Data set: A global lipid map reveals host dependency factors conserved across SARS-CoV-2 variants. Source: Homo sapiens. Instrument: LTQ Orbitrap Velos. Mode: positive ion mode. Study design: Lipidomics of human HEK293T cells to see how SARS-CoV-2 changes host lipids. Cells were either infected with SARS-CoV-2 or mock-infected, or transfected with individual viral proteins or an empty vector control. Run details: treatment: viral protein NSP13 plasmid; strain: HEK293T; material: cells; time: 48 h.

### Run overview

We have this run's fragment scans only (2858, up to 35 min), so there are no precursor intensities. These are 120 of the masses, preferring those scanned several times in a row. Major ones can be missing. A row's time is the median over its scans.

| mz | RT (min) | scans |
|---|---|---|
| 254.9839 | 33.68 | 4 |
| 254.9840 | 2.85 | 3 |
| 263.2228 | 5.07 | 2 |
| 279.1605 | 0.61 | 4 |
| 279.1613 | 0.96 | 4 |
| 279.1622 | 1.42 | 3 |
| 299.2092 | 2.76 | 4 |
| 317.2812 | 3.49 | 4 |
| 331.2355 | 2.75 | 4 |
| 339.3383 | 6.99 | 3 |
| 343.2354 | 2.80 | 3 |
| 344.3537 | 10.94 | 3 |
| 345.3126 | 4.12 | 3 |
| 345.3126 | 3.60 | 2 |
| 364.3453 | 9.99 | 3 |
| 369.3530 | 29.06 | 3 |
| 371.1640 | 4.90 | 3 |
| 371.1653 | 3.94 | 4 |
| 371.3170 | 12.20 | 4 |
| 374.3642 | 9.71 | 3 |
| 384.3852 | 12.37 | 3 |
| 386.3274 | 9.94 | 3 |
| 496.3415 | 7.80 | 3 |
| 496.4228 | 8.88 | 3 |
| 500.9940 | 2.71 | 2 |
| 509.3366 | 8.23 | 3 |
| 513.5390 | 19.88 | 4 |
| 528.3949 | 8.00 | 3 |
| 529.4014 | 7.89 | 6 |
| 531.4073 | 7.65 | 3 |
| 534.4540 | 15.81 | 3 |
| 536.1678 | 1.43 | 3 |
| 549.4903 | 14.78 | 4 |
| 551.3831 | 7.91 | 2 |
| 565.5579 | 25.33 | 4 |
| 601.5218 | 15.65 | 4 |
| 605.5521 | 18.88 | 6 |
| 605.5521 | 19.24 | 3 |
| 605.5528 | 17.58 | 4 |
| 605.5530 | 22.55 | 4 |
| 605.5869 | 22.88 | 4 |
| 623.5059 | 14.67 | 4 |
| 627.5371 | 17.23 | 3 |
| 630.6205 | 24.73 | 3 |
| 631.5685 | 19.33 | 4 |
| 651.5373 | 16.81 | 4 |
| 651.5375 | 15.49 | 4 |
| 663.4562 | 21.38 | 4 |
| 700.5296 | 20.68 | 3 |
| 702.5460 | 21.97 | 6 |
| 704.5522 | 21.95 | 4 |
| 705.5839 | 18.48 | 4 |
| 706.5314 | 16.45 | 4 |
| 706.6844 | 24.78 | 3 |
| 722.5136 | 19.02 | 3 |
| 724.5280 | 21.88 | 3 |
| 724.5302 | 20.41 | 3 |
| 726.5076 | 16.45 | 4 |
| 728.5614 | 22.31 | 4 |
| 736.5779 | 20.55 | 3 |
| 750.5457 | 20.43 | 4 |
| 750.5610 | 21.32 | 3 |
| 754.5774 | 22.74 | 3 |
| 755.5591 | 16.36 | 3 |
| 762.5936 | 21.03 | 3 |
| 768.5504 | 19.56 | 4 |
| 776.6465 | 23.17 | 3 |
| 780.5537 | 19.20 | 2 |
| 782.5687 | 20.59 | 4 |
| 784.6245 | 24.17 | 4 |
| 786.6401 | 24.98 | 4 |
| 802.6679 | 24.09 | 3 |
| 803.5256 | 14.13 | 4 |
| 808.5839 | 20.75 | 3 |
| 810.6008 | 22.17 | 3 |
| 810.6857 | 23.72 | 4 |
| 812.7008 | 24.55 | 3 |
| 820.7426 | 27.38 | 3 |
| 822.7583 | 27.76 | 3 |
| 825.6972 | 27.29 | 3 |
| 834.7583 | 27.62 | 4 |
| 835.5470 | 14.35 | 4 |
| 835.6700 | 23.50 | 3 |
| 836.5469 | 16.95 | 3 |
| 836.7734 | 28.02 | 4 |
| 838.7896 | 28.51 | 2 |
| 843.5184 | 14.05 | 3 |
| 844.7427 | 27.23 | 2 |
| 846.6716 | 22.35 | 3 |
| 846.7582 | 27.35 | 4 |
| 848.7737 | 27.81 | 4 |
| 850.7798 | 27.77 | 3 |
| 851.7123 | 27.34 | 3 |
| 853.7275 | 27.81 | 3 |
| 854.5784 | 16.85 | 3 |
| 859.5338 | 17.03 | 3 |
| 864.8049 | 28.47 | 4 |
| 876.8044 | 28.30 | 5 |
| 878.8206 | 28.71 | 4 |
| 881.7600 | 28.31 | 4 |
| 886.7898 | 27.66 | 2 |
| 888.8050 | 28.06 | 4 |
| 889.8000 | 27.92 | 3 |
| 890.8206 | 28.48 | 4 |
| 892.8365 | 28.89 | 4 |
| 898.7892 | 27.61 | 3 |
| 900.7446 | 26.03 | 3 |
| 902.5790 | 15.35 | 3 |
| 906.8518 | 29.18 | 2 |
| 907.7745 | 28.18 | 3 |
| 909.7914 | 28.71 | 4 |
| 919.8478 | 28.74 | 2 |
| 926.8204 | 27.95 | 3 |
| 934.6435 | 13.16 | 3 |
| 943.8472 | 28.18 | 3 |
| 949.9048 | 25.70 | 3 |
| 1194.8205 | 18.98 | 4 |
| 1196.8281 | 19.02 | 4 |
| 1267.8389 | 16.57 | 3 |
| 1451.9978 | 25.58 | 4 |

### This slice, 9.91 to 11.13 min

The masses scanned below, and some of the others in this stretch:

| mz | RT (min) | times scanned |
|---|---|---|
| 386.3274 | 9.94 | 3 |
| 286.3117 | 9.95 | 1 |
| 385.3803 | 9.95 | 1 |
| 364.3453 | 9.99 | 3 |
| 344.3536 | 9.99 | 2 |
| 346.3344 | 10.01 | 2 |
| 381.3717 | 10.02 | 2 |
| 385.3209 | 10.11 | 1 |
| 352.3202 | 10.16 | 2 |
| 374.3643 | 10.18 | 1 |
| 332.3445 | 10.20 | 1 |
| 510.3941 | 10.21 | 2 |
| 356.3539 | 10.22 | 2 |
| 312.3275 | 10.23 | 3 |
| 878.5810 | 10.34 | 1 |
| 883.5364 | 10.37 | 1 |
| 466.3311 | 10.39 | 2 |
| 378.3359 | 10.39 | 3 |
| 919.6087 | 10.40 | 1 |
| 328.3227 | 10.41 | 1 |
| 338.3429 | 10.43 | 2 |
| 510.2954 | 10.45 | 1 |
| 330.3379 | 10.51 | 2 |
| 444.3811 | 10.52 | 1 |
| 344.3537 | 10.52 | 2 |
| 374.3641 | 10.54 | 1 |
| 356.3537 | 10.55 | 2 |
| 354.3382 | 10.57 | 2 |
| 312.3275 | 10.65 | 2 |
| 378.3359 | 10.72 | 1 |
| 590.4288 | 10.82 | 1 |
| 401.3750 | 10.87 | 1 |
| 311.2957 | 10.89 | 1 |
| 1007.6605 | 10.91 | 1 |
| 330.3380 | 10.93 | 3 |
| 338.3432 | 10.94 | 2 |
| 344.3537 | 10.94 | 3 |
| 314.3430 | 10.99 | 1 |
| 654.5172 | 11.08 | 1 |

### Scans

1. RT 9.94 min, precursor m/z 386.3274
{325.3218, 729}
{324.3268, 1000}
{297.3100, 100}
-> The ion is C22H44NO4+.
Assigned peaks:
- 324.3268 C21H42NO+ (loss of CH2O3)

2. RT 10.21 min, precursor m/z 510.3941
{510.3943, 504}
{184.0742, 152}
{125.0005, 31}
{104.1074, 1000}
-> Likely the lipid LPC O-18:0 (C26H56NO6P, [M+H]+).
Assigned peaks:
- 104.1074 C5H14NO+
- 184.0742 C5H15NO4P+
- 510.3943 C26H57NO6P+ precursor

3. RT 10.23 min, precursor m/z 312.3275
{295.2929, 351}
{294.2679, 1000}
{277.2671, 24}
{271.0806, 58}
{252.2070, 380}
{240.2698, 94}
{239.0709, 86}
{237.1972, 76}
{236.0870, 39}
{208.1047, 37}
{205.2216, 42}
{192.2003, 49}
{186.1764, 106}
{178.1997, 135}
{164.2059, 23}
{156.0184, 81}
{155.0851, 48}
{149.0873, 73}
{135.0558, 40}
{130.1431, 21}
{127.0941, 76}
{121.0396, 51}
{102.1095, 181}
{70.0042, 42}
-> Tentative composition C20H42NO+. A better scan would help confirm this. Much of the strong signal is not assigned to this ion.

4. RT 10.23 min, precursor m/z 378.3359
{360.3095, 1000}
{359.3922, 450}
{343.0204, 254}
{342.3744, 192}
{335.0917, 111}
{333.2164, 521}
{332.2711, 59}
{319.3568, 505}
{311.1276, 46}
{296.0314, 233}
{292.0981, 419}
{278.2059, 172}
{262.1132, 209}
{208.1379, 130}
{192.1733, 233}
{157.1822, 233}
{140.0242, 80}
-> Tentative composition C22H45NNaO2+. This ion alone may not settle the call. Much of the strong signal is not assigned to this ion.

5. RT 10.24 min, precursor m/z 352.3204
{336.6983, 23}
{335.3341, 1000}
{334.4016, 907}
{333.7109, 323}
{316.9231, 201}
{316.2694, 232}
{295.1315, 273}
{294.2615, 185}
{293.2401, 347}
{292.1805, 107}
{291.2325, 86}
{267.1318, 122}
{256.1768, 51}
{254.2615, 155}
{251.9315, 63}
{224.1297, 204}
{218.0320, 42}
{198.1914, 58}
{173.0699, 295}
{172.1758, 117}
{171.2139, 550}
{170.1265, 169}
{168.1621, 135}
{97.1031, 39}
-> Tentative composition C20H43NNaO2+. This ion alone may not settle the call. Much of the strong signal is not assigned to this ion.

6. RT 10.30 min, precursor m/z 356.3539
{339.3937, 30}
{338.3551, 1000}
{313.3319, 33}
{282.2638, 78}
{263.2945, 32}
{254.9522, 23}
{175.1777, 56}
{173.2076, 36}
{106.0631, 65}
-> Tentative composition C22H46NO2+. Much of the strong signal is not assigned to this ion.

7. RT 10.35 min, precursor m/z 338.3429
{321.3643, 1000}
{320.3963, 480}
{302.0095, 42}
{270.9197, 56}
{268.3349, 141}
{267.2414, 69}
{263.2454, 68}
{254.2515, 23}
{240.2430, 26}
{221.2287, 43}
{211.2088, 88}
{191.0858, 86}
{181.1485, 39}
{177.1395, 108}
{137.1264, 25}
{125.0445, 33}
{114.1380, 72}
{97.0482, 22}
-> Tentative composition C22H44NO+. A better scan would help confirm this. Much of the strong signal is not assigned to this ion.

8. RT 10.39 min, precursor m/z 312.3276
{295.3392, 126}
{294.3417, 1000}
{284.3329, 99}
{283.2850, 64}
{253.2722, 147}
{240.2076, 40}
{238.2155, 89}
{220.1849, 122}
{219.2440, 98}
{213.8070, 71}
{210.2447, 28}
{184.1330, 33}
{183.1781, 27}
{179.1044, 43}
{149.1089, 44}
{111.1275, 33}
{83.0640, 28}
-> Tentative composition C20H42NO+. A better scan would help confirm this. Much of the strong signal is not assigned to this ion.

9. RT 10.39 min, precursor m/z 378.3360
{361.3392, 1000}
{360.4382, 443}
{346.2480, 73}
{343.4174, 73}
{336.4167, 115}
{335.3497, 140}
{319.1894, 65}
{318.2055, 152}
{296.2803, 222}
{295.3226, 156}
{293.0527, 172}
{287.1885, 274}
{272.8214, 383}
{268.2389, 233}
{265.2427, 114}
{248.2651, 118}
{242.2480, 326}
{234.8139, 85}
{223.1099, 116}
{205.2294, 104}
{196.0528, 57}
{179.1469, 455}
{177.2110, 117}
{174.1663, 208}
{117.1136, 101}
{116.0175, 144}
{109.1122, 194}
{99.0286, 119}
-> The ion is C22H45NNaO2+. This ion alone may not settle the call. Much of the strong signal is not assigned to this ion.

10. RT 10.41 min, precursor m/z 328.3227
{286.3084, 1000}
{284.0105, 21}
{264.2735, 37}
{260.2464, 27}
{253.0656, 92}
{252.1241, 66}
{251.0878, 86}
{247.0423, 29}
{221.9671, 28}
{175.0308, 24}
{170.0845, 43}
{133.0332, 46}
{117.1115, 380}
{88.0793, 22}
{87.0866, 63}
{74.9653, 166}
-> The ion is C20H42NO2+. A better scan would help confirm this.

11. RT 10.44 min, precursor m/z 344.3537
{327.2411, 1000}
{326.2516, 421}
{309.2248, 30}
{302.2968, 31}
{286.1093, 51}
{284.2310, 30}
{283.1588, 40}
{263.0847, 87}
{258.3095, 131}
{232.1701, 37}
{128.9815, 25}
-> The ion is C21H46NO2+. A better scan would help confirm this. Much of the strong signal is not assigned to this ion.

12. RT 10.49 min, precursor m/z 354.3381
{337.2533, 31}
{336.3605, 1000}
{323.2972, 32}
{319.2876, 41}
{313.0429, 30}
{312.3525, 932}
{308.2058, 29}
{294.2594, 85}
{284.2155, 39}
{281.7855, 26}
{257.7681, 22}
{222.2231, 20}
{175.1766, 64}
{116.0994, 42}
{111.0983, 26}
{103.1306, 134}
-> Tentative composition C22H44NO2+. A better scan would help confirm this. Much of the strong signal is not assigned to this ion.

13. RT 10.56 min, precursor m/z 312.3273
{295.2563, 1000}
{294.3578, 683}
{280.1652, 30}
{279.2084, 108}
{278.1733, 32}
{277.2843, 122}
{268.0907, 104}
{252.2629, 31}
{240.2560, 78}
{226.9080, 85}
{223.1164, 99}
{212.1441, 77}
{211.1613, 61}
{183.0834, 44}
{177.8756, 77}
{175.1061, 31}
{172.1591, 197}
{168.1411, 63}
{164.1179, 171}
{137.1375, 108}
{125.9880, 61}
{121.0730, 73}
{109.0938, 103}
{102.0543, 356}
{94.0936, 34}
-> Tentative composition C20H42NO+. A better scan would help confirm this. Much of the strong signal is not assigned to this ion.

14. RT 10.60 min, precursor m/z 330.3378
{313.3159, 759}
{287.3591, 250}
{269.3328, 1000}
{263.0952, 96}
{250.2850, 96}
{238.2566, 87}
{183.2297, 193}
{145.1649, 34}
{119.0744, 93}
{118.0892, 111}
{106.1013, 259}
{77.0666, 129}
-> Tentative composition C20H44NO2+. Much of the strong signal is not assigned to this ion.

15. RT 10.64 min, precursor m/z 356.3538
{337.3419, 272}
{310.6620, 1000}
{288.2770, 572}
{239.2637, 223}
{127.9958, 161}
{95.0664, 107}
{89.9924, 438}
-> The ion is C22H46NO2+.

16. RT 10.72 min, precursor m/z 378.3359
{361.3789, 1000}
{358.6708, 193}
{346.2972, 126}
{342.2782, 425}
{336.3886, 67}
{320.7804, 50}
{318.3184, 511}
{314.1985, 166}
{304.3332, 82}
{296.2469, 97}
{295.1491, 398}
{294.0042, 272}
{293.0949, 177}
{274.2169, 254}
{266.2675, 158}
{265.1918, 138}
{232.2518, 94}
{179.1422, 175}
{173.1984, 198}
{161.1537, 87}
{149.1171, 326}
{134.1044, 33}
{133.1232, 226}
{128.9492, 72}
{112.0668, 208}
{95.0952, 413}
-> The ion is C22H45NNaO2+. This ion alone may not settle the call. Much of the strong signal is not assigned to this ion.

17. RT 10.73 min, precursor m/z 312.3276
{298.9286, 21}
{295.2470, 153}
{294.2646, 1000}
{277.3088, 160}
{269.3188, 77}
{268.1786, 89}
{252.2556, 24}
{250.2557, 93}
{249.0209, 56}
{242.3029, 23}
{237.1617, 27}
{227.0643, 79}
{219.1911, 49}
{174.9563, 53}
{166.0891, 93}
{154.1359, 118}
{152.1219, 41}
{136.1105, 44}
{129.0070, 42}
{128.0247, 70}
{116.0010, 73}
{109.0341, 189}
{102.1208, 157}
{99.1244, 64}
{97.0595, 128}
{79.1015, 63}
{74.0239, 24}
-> The ion is C20H42NO+. A better scan would help confirm this. Much of the strong signal is not assigned to this ion.

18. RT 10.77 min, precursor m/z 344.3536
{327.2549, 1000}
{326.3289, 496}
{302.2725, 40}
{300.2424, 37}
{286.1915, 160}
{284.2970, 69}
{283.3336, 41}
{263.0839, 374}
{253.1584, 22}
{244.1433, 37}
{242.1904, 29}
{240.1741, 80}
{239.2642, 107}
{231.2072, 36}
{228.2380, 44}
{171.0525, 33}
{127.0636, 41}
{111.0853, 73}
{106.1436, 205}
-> Tentative composition C21H46NO2+. Much of the strong signal is not assigned to this ion.

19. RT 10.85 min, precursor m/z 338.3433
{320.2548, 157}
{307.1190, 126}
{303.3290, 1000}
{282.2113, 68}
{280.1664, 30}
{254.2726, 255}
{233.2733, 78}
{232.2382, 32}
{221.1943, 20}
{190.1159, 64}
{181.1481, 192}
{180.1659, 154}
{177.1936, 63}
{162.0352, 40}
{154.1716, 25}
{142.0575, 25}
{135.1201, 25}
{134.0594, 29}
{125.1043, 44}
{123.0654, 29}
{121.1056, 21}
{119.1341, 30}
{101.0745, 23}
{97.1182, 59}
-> Tentative composition C22H44NO+. A better scan would help confirm this. Much of the strong signal is not assigned to this ion.

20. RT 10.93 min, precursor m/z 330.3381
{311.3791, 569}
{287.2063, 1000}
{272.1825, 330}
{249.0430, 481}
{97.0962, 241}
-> Tentative composition C20H44NO2+. Much of the strong signal is not assigned to this ion.

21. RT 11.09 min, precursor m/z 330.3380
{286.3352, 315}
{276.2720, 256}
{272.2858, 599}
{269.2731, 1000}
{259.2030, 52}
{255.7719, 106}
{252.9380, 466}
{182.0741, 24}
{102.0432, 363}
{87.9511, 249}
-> The ion is C20H44NO2+. Much of the strong signal is not assigned to this ion.

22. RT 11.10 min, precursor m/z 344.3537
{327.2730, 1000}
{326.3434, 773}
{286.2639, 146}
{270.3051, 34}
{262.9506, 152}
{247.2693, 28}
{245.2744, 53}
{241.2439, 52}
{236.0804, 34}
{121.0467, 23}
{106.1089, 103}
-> Tentative composition C21H46NO2+. Much of the strong signal is not assigned to this ion.

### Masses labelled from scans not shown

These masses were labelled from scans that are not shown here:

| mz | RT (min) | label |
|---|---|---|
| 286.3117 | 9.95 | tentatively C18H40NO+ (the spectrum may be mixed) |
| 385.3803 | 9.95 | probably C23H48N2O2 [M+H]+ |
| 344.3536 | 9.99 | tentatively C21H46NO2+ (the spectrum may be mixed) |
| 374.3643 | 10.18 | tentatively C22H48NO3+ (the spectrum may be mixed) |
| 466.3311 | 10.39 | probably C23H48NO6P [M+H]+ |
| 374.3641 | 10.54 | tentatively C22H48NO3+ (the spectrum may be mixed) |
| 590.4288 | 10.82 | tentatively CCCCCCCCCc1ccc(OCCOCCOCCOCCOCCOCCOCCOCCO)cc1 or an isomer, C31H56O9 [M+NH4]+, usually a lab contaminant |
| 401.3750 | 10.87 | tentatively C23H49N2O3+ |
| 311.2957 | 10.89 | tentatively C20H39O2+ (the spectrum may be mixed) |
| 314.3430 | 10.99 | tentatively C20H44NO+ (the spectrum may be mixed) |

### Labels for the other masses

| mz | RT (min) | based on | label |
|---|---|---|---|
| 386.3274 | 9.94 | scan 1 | C22H44NO4+ |
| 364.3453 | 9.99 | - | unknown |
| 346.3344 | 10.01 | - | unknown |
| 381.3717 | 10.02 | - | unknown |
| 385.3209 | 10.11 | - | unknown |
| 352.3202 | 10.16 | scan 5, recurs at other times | tentatively C20H43NNaO2+ (the spectrum may be mixed) (perhaps background, or a peak's tail) |
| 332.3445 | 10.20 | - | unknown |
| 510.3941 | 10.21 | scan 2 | likely LPC O-18:0, C26H56NO6P [M+H]+ |
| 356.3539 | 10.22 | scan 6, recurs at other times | tentatively C22H46NO2+ (the spectrum may be mixed) (perhaps background, or a peak's tail) |
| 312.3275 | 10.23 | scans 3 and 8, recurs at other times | tentatively C20H42NO+ (the spectrum may be mixed) (perhaps background, or a peak's tail) |
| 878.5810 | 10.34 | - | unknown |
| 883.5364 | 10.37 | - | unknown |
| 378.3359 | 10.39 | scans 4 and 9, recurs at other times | tentatively C22H45NNaO2+ (the spectrum may be mixed) (perhaps background, or a peak's tail) |
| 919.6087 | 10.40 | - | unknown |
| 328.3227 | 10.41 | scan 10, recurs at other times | probably C20H42NO2+ (perhaps background, or a peak's tail) |
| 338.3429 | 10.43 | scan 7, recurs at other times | tentatively C22H44NO+ (the spectrum may be mixed) (perhaps background, or a peak's tail) |
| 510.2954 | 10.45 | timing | probably [M+2Na-H]+ of the molecule that gives 466.3311 (C23H48NO6P) |
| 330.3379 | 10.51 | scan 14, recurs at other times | tentatively C20H44NO2+ (the spectrum may be mixed) (perhaps background, or a peak's tail) |
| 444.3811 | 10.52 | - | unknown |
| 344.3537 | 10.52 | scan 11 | probably C21H46NO2+ (the spectrum may be mixed) |
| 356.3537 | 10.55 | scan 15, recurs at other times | probably C22H46NO2+ (perhaps background, or a peak's tail) |
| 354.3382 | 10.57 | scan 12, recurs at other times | tentatively C22H44NO2+ (the spectrum may be mixed) (perhaps background, or a peak's tail) |
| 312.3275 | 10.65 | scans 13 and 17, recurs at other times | tentatively C20H42NO+ (the spectrum may be mixed) (perhaps background, or a peak's tail) |
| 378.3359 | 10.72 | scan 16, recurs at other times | probably C22H45NNaO2+ (the spectrum may be mixed) (perhaps background, or a peak's tail) |
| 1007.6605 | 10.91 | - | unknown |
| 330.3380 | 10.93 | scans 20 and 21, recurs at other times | tentatively C20H44NO2+ (the spectrum may be mixed) (perhaps background, or a peak's tail) |
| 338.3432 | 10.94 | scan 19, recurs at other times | tentatively C22H44NO+ (the spectrum may be mixed) (perhaps background, or a peak's tail) |
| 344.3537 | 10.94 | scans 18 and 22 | tentatively C21H46NO2+ (the spectrum may be mixed) |
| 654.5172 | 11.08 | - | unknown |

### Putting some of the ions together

- At 10.39 min, 2 masses probably come from one molecule, C23H48NO6P: 466.3311 [M+H]+ and 510.2954 [M+2Na-H]+.